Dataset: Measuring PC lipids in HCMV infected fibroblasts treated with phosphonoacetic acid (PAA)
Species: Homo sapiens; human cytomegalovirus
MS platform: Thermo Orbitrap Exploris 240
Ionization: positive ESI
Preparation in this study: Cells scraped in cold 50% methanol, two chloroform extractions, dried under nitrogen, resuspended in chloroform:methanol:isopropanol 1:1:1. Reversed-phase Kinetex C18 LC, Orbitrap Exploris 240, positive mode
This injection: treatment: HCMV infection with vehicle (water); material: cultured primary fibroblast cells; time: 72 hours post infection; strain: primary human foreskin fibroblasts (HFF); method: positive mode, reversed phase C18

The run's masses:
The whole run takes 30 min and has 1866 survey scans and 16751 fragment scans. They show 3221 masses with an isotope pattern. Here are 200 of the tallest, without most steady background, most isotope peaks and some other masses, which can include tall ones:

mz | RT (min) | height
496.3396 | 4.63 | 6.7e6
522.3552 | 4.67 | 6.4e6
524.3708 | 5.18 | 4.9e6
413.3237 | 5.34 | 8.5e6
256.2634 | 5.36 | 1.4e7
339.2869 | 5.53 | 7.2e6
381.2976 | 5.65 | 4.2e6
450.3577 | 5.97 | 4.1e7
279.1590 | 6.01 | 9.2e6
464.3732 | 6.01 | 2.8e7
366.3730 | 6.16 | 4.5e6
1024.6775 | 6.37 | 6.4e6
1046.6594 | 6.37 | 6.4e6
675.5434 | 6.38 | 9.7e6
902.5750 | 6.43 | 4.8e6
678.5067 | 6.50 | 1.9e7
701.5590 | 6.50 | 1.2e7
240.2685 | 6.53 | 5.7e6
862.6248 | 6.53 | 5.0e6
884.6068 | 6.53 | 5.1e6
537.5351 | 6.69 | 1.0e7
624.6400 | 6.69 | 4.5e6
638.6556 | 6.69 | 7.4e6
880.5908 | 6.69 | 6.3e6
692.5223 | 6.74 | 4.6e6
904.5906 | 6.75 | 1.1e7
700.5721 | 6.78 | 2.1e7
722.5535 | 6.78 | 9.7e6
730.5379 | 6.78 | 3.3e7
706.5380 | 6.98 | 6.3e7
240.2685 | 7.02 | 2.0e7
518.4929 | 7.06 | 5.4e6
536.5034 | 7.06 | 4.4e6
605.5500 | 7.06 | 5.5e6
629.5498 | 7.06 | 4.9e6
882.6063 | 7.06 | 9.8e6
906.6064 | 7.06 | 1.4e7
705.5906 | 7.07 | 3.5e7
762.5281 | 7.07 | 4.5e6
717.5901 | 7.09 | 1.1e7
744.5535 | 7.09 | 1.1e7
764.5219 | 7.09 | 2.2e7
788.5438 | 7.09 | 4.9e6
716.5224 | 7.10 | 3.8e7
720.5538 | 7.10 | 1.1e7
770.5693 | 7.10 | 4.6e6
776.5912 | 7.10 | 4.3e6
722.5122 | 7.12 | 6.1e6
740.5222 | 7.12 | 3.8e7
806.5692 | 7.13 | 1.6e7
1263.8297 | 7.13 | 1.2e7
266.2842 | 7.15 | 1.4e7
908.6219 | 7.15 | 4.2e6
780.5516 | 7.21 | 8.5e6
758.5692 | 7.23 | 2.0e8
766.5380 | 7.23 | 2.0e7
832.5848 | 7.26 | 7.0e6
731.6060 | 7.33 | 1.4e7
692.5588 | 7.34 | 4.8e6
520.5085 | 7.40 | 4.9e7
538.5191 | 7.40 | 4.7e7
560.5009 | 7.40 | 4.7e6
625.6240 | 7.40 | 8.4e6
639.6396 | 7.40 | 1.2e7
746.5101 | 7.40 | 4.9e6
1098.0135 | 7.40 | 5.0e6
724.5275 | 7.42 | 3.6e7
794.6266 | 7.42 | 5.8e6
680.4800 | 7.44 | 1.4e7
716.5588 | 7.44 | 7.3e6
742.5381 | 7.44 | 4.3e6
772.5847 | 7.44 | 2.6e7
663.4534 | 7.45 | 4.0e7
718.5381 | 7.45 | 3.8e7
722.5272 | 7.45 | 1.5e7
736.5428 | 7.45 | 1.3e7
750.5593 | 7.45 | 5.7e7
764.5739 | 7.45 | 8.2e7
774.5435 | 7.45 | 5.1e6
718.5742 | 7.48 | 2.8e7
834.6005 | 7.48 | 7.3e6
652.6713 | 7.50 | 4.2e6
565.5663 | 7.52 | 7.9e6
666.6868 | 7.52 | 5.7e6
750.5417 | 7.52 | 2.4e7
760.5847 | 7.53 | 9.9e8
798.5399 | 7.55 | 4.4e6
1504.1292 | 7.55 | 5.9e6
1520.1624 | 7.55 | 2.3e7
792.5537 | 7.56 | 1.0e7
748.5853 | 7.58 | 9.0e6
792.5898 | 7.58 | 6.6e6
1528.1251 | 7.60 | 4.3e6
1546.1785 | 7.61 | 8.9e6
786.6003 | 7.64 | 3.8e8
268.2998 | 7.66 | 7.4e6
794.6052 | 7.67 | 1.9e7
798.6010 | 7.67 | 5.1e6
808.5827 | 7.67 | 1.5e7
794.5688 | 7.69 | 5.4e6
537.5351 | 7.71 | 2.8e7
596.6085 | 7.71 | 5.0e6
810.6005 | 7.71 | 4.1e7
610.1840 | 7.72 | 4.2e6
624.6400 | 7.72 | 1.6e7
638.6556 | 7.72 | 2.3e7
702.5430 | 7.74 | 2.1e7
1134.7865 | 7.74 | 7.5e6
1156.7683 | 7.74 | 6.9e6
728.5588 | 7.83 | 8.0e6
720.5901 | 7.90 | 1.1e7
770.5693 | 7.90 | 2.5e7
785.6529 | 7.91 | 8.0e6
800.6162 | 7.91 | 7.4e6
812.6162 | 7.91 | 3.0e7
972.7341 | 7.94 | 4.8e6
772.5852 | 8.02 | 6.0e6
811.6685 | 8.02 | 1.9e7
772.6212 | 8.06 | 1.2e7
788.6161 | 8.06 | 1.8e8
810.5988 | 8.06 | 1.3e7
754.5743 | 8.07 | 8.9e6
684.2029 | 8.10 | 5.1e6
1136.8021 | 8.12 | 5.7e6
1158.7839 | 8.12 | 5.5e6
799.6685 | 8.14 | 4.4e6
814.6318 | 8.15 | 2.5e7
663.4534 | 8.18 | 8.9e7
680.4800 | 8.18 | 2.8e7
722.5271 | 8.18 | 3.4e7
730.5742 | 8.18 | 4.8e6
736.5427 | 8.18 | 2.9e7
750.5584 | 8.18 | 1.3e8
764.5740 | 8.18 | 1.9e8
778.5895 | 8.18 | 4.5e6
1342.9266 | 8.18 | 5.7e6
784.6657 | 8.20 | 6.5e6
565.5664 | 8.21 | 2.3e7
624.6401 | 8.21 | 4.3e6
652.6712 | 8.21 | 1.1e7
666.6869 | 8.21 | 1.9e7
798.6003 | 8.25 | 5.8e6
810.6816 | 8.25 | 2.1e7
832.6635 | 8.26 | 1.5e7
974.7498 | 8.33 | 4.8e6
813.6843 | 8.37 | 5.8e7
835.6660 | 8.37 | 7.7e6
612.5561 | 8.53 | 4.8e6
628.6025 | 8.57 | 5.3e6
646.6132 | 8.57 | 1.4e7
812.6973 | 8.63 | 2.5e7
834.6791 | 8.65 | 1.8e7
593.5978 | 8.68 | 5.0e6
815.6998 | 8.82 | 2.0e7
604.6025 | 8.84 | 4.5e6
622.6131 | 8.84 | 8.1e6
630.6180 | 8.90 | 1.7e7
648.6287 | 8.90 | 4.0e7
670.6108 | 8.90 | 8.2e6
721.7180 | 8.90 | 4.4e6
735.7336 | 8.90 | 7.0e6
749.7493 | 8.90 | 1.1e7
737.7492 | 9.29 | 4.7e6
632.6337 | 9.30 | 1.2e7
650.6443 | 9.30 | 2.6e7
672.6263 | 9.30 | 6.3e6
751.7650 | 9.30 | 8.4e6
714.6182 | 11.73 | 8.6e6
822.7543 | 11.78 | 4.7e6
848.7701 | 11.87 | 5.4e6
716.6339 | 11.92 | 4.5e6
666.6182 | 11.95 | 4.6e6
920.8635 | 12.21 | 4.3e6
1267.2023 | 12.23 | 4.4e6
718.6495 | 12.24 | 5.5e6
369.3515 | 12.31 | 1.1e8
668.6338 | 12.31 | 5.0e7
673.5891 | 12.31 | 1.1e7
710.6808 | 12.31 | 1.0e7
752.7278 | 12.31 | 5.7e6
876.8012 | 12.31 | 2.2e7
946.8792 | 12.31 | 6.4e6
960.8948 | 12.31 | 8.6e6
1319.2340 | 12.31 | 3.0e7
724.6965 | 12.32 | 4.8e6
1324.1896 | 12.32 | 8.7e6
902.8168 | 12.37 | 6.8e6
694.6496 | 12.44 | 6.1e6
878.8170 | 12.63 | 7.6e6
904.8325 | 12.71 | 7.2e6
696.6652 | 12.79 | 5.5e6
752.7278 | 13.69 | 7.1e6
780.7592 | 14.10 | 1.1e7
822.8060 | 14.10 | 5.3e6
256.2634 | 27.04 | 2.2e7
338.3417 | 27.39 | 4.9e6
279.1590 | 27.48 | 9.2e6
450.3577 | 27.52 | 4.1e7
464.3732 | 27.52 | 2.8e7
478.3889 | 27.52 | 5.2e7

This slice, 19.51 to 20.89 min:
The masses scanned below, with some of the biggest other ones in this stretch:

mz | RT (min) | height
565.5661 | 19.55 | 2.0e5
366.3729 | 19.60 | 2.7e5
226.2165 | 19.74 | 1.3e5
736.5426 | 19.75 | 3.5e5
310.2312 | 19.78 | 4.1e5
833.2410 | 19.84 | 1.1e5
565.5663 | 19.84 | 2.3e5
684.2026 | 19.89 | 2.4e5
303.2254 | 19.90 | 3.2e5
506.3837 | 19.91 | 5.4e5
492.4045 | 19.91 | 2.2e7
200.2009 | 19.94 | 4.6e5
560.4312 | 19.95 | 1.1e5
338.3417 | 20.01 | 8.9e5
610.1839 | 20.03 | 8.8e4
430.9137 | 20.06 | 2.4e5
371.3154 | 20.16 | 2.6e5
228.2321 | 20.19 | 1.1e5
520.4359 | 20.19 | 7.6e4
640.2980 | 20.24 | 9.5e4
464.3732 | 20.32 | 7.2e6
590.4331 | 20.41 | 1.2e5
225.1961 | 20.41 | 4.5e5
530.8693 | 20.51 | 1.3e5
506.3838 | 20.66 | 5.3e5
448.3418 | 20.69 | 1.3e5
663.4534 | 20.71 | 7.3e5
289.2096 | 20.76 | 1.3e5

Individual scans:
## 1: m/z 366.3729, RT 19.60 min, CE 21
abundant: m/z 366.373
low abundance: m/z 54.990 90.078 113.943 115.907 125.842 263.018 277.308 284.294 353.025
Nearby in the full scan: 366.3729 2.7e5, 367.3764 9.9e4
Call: Tentative composition C24H48NO+. (p = 0.51).
Chance of each structure for C24H47NO [M+H]+: N-cyclohexyloctadecanamide, CCCCCCCCCCCCCCCCCC(=O)NC1CCCCC1, p=0.12; something else, p=0.88

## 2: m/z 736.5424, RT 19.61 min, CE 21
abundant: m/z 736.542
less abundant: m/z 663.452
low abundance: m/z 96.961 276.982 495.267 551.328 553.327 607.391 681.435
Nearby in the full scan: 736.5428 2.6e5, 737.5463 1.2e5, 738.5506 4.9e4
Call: Tentative composition C51H71NNaO+. This scan alone may not settle the call. (p = 0.72)

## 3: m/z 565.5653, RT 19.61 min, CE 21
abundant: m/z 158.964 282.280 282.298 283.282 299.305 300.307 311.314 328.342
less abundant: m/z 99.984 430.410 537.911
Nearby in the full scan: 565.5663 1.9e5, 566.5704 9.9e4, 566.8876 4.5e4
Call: The ion is C36H73N2O2+. This scan alone may not settle the call. Much of the strong signal is not assigned to this ion.

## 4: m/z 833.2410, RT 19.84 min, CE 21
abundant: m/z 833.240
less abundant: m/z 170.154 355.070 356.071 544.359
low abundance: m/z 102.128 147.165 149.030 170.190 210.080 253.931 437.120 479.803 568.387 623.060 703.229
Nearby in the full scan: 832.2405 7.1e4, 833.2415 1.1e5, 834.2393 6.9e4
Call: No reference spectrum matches. No formula scored well.

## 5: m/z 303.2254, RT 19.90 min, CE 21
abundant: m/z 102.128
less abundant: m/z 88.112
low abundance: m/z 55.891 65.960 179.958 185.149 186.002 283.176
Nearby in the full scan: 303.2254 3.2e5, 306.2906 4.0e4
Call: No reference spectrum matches. No formula scored well.

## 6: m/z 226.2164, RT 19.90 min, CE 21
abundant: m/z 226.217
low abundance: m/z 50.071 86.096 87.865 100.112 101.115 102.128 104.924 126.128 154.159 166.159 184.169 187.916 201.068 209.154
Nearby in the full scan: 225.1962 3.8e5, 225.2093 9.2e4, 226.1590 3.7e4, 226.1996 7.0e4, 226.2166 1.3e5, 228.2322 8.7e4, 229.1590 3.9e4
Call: Assigned product ions: 166.159 C11H20N+, 126.128 C8H16N+, 100.112 C6H14N+. Tentative composition C14H28NO+. (p = 0.84)

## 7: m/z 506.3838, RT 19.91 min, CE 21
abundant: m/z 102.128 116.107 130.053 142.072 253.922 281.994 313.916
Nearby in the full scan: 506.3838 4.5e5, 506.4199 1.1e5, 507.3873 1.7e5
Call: The ion is C30H52NO5+. This scan alone may not settle the call. Much of the strong signal is not assigned to this ion.

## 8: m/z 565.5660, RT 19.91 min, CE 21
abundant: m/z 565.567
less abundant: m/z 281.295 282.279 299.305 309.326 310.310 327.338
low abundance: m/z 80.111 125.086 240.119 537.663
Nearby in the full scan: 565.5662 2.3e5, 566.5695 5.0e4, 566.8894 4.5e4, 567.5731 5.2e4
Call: Fragment formulas: 310.310 C20H40NO+, 299.305 C18H39N2O+, 282.279 C18H36NO+. [M+H]+ of C36H72N2O2; probably N-[2-(hexadecanoylamino)ethyl]octadecanamide, CCCCCCCCCCCCCCCCCC(=O)NCCNC(=O)CCCCCCCCCCCCCCC or a near isomer. (p = 0.72)

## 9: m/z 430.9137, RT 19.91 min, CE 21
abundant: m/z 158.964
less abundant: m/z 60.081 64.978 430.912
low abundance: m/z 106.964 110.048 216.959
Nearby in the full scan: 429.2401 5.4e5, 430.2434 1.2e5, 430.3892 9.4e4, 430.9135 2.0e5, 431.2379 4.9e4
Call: Reads as salt cluster ion. This scan alone may not settle the call. (p = 0.78) The spectrum may be mixed.

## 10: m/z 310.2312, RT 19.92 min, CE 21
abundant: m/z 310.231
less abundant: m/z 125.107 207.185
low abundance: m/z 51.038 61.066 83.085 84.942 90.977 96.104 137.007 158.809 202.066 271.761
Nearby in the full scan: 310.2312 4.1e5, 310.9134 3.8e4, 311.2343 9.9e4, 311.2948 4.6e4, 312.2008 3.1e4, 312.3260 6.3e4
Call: Assigned ions: 207.185 C13H23N2+, 125.107 C7H13N2+. Tentative composition C17H32N3S+. (p = 0.56).
Chance of each structure for C17H31N3S [M+H]+: N,N'-dicyclohexylthiomorpholine-4-carboximidamide, C1CCC(N=C(NC2CCCCC2)N2CCSCC2)CC1, p=0.46; something else, p=0.54

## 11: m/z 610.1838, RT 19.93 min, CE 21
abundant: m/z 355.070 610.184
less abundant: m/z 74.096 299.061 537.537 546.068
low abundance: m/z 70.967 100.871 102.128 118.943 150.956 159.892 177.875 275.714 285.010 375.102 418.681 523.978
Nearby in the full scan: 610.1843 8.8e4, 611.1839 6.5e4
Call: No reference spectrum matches. No formula scored well.

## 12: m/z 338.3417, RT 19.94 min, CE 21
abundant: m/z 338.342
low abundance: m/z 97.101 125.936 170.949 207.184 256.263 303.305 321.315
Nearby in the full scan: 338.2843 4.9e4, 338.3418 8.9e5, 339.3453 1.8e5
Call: Fragments: 321.315 C22H41O+, 303.305 C22H39+, 256.263 C16H34NO+, 97.101 C7H13+. Likely formula C22H43NO ([M+H]+, ion C22H44NO+). (p = 0.87)

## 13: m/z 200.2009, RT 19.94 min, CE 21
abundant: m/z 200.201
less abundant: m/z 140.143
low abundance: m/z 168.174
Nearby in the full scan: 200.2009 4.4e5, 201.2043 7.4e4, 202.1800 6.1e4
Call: Likely formula C12H25NO ([M+H]+, ion C12H26NO+). (p = 0.76)

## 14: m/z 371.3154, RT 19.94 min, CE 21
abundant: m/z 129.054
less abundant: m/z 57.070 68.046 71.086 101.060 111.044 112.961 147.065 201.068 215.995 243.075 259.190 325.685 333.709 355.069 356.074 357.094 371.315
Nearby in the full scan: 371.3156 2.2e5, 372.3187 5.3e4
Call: [M+H]+ of C22H42O4, probably Di(2-ethylhexyl) adipate, CCCCC(CC)COC(=O)CCCCC(=O)OCC(CC)CCCC. (p = 0.87). Class: Fatty Acyls.
Chance of each structure for C22H42O4 [M+H]+: Di(2-ethylhexyl) adipate, CCCCC(CC)COC(=O)CCCCC(=O)OCC(CC)CCCC, p=0.87; Dioctyl adipate, CCCCCCCCOC(=O)CCCCC(=O)OCCCCCCCC, p=0.03; something else, p=0.10

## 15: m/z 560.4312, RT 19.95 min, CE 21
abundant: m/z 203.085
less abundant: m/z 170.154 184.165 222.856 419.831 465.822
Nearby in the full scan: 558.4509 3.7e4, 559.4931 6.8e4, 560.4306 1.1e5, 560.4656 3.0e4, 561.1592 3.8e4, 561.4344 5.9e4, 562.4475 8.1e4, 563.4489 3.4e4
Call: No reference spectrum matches. Candidate ion formulas, none certain: C34H58NO5+, score 0.48.

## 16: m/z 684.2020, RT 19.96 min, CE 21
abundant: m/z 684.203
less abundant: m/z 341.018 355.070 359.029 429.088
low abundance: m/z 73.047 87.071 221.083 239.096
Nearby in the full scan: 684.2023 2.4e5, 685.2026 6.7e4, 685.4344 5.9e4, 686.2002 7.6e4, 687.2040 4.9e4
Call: Reads as siloxane background ion. (p = 0.95)

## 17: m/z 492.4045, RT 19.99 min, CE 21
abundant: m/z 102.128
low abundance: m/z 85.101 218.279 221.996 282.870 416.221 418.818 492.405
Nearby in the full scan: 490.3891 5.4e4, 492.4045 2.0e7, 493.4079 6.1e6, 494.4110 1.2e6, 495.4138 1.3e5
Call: Tentative composition C30H54NO4+. This scan alone may not settle the call. (p = 0.72)

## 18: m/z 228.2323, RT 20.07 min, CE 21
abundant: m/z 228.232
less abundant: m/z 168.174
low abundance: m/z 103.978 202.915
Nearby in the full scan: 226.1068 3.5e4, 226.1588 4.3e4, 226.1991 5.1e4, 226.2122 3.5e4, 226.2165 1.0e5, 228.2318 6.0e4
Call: The ion is C14H30NO+. (p = 0.91)

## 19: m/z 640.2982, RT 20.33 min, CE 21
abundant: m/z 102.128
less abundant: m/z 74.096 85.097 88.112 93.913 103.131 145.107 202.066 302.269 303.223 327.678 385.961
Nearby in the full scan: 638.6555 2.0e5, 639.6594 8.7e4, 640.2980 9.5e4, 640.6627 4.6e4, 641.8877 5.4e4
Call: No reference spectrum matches. No formula scored well. The spectrum may be mixed.

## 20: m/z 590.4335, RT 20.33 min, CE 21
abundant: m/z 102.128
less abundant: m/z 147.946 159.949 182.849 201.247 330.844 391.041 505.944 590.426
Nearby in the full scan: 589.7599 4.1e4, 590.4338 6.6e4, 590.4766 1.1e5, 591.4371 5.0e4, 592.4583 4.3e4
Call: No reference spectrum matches. Candidate ion formulas, none certain: C35H61NO4P+, score 0.08. The spectrum may be mixed.

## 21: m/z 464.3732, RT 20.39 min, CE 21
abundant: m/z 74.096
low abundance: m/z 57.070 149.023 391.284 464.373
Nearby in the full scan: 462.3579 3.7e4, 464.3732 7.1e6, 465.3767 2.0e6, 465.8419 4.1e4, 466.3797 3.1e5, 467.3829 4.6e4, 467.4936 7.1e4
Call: Tentative composition C28H50NO4+. (p = 0.78)

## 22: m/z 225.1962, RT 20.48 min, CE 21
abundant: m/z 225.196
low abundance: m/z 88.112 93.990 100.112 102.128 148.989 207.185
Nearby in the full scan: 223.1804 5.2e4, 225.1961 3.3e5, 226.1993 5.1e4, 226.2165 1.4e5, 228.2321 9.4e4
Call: Fragment formulas: 102.128 C6H16N+, 100.112 C6H14N+. The ion is C13H25N2O+. (p = 0.99) Class: Organic carbonic acids and derivatives.

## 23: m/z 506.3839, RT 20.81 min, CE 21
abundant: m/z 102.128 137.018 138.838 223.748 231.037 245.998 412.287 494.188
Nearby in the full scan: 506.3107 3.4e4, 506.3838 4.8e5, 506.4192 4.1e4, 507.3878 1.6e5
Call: Tentative composition C30H52NO5+. This scan alone may not settle the call. Much of the strong signal is not assigned to this ion.

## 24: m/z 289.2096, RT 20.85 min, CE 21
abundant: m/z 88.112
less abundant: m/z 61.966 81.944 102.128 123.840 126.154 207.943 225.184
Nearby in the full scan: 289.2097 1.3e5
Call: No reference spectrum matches. No formula scored well.

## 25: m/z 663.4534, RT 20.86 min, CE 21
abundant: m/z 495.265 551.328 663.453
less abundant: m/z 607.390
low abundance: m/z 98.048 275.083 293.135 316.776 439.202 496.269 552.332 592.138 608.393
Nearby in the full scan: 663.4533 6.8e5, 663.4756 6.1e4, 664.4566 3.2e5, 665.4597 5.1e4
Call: Fragment formulas: 607.390 C38H56O4P+, 551.328 C34H48O4P+, 495.265 C30H40O4P+. [M+H]+ of C42H63O4P, probably Tris(2,4-di-tert-butylphenyl)phosphate, CC(C)(C)c1ccc(OP(=O)(Oc2ccc(C(C)(C)C)cc2C(C)(C)C)Oc2ccc(C(C)(C)C)cc2C(C)(C)C)c(C(C)(C)C)c1. (p = 0.81). Class: Organic phosphoric acids and derivatives.
Chance of each structure for C42H63O4P [M+H]+: Tris(2,4-di-tert-butylphenyl)phosphate, CC(C)(C)c1ccc(OP(=O)(Oc2ccc(C(C)(C)C)cc2C(C)(C)C)Oc2ccc(C(C)(C)C)cc2C(C)(C)C)c(C(C)(C)C)c1, p=0.81; something else, p=0.19

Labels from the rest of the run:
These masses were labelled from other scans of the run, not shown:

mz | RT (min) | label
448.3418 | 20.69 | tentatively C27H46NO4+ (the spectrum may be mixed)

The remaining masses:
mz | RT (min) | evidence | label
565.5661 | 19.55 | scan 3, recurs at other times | probably C36H73N2O2+ (the spectrum may be mixed) (perhaps background, or a peak's tail)
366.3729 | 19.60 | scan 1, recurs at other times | tentatively C24H48NO+ (perhaps background, or a peak's tail)
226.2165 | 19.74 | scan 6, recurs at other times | tentatively C14H28NO+ (perhaps background, or a peak's tail)
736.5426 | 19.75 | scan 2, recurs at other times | tentatively C51H71NNaO+ (perhaps background, or a peak's tail)
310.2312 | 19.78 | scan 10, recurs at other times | tentatively C17H32N3S+ (perhaps background, or a peak's tail)
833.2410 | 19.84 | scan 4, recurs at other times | no label (perhaps background, or a peak's tail)
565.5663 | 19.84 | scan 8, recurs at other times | likely N-[2-(hexadecanoylamino)ethyl]octadecanamide or an isomer, C36H72N2O2 [M+H]+, usually a lab contaminant (perhaps background, or a peak's tail)
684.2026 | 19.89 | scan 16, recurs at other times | probably a siloxane background ion (perhaps background, or a peak's tail)
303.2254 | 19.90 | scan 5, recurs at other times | no label (perhaps background, or a peak's tail)
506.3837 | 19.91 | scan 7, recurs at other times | probably C30H52NO5+ (the spectrum may be mixed) (perhaps background, or a peak's tail)
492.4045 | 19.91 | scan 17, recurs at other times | tentatively C30H54NO4+ (perhaps background, or a peak's tail)
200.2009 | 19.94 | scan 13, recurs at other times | probably C12H25NO [M+H]+ (perhaps background, or a peak's tail)
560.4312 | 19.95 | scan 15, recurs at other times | no label (perhaps background, or a peak's tail)
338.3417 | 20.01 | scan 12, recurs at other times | probably C22H43NO [M+H]+ (perhaps background, or a peak's tail)
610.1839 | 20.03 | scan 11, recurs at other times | no label (perhaps background, or a peak's tail)
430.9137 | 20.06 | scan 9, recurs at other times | probably a salt cluster ion (perhaps background, or a peak's tail)
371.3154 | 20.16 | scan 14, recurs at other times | likely Di(2-ethylhexyl) adipate, C22H42O4 [M+H]+, usually a lab contaminant (perhaps background, or a peak's tail)
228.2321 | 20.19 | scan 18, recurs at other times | C14H30NO+ (perhaps background, or a peak's tail)
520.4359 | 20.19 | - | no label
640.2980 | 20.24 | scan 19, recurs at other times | no label (perhaps background, or a peak's tail)
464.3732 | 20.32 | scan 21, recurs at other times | tentatively C28H50NO4+ (perhaps background, or a peak's tail)
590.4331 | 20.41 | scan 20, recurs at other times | no label (perhaps background, or a peak's tail)
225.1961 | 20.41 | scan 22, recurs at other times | C13H25N2O+ (perhaps background, or a peak's tail)
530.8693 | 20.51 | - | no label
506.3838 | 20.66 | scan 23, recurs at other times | tentatively C30H52NO5+ (the spectrum may be mixed) (perhaps background, or a peak's tail)
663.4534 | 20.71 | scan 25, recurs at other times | likely Tris(2,4-di-tert-butylphenyl)phosphate, C42H63O4P [M+H]+, usually a lab contaminant (perhaps background, or a peak's tail)
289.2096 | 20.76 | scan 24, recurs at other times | no label (perhaps background, or a peak's tail)